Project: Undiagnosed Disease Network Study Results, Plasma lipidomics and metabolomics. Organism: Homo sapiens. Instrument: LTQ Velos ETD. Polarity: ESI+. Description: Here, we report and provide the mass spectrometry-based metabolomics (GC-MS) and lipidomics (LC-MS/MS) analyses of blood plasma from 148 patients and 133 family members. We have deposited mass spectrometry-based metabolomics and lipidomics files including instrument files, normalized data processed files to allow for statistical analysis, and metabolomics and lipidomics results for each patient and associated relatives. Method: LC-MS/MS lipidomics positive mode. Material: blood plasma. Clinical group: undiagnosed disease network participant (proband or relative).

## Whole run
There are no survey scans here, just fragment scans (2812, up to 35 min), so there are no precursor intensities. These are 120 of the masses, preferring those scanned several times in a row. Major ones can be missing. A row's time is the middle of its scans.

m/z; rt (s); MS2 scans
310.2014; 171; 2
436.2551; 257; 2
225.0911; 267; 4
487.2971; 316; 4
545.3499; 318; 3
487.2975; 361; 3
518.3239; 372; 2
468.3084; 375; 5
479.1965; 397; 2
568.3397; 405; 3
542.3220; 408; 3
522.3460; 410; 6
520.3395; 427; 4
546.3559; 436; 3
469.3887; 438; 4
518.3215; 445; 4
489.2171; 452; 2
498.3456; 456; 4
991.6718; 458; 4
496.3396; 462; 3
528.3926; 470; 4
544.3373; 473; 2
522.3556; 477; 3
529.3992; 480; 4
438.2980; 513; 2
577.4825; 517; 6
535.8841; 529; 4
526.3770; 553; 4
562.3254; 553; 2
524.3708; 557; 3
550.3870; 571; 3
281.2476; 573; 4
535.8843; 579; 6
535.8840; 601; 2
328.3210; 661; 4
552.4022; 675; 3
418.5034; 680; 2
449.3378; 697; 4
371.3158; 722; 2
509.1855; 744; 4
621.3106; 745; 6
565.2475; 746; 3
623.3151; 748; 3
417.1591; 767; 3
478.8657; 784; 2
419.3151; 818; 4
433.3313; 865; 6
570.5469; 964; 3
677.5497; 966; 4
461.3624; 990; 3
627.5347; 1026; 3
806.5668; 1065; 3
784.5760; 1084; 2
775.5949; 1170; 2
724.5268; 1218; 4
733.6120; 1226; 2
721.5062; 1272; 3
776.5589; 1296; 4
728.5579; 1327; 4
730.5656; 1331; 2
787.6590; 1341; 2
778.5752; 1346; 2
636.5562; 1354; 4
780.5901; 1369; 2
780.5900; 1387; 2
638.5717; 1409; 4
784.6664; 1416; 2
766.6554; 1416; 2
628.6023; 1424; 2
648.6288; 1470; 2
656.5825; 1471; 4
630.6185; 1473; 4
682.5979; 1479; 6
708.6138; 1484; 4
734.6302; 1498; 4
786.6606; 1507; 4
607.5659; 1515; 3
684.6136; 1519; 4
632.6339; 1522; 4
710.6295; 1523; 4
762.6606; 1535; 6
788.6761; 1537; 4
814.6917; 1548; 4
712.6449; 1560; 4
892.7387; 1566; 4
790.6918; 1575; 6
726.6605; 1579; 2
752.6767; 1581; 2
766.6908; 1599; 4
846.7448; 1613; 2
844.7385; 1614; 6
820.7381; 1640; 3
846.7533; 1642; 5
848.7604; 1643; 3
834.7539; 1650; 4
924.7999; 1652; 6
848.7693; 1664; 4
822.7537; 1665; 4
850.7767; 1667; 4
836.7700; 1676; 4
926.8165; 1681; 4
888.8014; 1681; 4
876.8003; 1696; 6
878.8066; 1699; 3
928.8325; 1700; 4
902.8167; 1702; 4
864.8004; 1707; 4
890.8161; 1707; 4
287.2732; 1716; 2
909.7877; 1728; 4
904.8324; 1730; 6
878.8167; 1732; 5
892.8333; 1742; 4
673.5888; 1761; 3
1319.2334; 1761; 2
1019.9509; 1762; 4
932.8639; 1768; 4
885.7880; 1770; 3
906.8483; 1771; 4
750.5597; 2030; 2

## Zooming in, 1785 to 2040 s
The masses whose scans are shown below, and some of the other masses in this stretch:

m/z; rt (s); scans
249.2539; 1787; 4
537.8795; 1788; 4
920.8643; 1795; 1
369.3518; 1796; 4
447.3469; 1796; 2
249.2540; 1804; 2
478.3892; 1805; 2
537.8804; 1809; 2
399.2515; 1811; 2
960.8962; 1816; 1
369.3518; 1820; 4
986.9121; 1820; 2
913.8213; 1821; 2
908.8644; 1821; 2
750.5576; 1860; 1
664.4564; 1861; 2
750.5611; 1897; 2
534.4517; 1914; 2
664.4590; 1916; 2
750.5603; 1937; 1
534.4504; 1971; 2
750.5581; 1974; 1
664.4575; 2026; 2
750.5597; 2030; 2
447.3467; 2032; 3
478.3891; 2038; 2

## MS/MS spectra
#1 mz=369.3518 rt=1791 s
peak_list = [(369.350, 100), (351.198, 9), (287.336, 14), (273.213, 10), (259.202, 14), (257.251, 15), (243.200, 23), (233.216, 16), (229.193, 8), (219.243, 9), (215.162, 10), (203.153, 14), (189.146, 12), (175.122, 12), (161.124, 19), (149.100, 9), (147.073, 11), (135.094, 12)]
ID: Best ion formula, uncertain: C27H45+. This scan alone may not settle the call. Some main peaks are unassigned, so the spectrum may be mixed.

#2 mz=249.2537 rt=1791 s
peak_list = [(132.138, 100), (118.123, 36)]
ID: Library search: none. No formula scored well. Fragments with one fitting formula: 132.138 C7H18NO+, 118.123 C6H16NO+.

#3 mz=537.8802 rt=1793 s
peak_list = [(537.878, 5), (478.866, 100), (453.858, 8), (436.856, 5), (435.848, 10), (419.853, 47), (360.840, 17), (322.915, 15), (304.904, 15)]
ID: Reads as inorganic or metal-containing ion.

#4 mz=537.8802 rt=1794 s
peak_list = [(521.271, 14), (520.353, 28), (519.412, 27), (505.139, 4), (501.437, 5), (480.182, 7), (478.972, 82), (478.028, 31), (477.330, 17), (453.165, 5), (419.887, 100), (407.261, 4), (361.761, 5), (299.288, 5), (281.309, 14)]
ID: Reads as inorganic or metal-containing ion. This scan alone may not settle the call.

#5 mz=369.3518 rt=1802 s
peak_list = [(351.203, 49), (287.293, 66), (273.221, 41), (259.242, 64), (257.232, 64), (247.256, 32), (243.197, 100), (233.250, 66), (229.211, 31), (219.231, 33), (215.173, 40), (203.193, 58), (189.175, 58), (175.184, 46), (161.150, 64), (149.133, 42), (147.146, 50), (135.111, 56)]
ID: Composition C27H45+; not identified further. This scan alone may not settle the call.

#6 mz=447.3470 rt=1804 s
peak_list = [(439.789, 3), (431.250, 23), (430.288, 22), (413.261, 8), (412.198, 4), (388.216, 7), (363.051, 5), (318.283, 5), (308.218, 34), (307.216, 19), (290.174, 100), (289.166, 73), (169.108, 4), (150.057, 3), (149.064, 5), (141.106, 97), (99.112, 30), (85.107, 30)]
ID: Best ion formula, uncertain: C28H47O4+. This scan alone may not settle the call. Some main peaks are unassigned, so the spectrum may be mixed.

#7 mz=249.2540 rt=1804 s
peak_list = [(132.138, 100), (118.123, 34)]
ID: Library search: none. No formula scored well. Fragments with one fitting formula: 132.138 C7H18NO+, 118.123 C6H16NO+.

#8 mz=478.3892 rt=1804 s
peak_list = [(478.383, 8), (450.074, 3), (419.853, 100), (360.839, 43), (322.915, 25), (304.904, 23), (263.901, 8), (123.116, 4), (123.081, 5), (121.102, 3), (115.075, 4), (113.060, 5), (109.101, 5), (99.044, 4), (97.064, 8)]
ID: Best ion formula, uncertain: C29H52NO4+. This scan alone may not settle the call. Some main peaks are unassigned, so the spectrum may be mixed.

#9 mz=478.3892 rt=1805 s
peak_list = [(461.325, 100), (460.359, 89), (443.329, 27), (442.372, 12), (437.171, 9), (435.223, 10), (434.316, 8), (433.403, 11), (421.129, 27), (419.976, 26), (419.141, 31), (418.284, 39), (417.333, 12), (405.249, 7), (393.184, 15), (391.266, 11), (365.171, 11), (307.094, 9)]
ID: Best ion formula, uncertain: C29H52NO4+. This scan alone may not settle the call.

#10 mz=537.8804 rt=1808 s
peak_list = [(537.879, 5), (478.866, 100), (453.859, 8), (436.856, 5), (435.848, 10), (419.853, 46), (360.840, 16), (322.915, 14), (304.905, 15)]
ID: Reads as inorganic or metal-containing ion.

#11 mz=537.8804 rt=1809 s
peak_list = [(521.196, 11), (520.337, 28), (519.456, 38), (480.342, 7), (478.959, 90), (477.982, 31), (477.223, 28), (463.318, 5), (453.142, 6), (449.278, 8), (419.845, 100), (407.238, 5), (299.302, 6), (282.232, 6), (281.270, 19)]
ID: Reads as inorganic or metal-containing ion. This scan alone may not settle the call.

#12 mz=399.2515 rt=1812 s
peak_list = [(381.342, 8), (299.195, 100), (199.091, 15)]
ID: Composition C18H40O7P+; not identified further. This scan alone may not settle the call. Some main peaks are unassigned, so the spectrum may be mixed.

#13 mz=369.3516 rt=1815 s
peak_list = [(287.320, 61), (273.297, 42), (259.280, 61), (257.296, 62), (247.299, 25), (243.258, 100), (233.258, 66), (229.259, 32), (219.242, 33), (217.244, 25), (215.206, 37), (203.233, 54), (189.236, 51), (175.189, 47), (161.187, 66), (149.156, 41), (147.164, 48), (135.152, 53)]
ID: Composition C27H45+; not identified further. This scan alone may not settle the call. Some main peaks are unassigned, so the spectrum may be mixed.

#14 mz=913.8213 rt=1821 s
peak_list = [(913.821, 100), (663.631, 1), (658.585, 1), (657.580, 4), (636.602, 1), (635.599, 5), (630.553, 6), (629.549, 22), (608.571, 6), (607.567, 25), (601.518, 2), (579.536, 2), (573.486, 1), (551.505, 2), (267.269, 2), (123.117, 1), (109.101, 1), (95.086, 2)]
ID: Likely formula C57H110O6 ([M+Na]+, ion C57H110NaO6+). Class: Glycerolipids.
Peak formulas, by exact mass: 913.821: C57H110NaO6+ (precursor) | 657.580: C41H78NaO4+ | 635.599: C41H79O4+ | 629.549: C39H74NaO4+ | 607.567: C39H75O4+ | 601.518: C37H70NaO4+ | 579.536: C37H71O4+ | 573.486: C35H66NaO4+ | 551.505: C35H67O4+ | 267.269: C18H35O+ | 109.101: C8H13+ | 95.086: C7H11+

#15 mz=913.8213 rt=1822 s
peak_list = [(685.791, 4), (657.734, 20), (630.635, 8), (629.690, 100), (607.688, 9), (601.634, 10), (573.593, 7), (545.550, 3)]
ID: Composition C57H110NaO6+; not identified further. This scan alone may not settle the call.

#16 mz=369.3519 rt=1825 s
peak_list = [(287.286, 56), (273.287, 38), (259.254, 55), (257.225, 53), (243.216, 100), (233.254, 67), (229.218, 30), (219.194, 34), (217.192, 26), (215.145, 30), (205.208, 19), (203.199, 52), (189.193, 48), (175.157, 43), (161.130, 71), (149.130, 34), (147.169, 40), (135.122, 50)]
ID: Best ion formula, uncertain: C27H45+. This scan alone may not settle the call. Some main peaks are unassigned, so the spectrum may be mixed.

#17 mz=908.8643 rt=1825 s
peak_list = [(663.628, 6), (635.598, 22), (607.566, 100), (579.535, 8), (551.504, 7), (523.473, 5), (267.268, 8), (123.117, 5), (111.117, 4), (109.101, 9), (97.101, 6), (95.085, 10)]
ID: Comes out with scan 14, and together they fit one molecule, C57H110O6, as [M+Na]+ there and [M+NH4]+ here. triacylglycerol; TG 54:0; C57H110O6; [M+NH4]+. Sum composition; the individual chains are not resolved.
Peak formulas, by exact mass: 663.628: C43H83O4+ | 635.598: C41H79O4+ | 607.566: C39H75O4+ | 579.535: C37H71O4+ | 551.504: C35H67O4+ | 523.473: C33H63O4+ | 267.268: C18H35O+ | 123.117: C9H15+ | 109.101: C8H13+ | 97.101: C7H13+ | 95.085: C7H11+

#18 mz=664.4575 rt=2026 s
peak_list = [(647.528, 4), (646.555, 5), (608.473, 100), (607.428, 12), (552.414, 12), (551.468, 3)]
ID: Best ion formula, uncertain: C42H64O4P+. The selected precursor is its M+1 isotope peak.

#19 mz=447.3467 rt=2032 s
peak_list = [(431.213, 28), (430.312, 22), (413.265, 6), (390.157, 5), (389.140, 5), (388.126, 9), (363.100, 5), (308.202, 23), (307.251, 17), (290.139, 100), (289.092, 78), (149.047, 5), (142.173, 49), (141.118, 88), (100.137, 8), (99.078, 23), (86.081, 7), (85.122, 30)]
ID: Best ion formula, uncertain: C28H47O4+. This scan alone may not settle the call. Some main peaks are unassigned, so the spectrum may be mixed.

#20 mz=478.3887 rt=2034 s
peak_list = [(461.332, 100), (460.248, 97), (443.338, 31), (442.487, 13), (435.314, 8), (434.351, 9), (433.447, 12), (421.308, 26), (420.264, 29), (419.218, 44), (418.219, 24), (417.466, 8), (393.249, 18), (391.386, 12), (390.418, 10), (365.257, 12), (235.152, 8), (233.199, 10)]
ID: Best ion formula, uncertain: C29H52NO4+. This scan alone may not settle the call.

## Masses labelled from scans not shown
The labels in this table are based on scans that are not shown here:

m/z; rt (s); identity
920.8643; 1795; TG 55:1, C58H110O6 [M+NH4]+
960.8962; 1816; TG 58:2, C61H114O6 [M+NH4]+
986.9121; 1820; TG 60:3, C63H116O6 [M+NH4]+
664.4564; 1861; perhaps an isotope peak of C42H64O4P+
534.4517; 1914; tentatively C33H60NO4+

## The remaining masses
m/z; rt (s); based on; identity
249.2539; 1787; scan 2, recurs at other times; unknown (perhaps background, or a peak's tail)
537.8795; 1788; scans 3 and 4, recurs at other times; probably an inorganic or metal-containing ion (perhaps background, or a peak's tail)
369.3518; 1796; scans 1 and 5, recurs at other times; tentatively C27H45+ (the spectrum may be mixed) (perhaps background, or a peak's tail)
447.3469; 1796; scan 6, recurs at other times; tentatively C28H47O4+ (the spectrum may be mixed) (perhaps background, or a peak's tail)
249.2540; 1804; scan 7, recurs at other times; unknown (perhaps background, or a peak's tail)
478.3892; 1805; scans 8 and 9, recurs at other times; tentatively C29H52NO4+ (the spectrum may be mixed) (perhaps background, or a peak's tail)
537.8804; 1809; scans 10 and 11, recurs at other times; probably an inorganic or metal-containing ion (perhaps background, or a peak's tail)
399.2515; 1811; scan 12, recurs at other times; probably C18H40O7P+ (the spectrum may be mixed) (perhaps background, or a peak's tail)
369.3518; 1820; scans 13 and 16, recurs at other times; probably C27H45+ (the spectrum may be mixed) (perhaps background, or a peak's tail)
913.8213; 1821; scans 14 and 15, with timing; probably [M+Na]+ of the molecule that gives 908.8644 (TG 54:0)
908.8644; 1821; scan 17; TG 54:0, C57H110O6 [M+NH4]+
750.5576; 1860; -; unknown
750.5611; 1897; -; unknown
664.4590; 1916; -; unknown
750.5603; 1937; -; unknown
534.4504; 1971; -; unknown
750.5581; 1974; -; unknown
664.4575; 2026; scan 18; perhaps an isotope peak of C42H64O4P+
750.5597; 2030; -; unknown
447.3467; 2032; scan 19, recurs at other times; tentatively C28H47O4+ (the spectrum may be mixed) (perhaps background, or a peak's tail)
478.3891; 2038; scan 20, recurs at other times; tentatively C29H52NO4+ (perhaps background, or a peak's tail)

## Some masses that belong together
- At 1821 s, 2 masses probably come from one molecule, TG 54:0 (C57H110O6): 908.8644 [M+NH4]+ and 913.8213 [M+Na]+.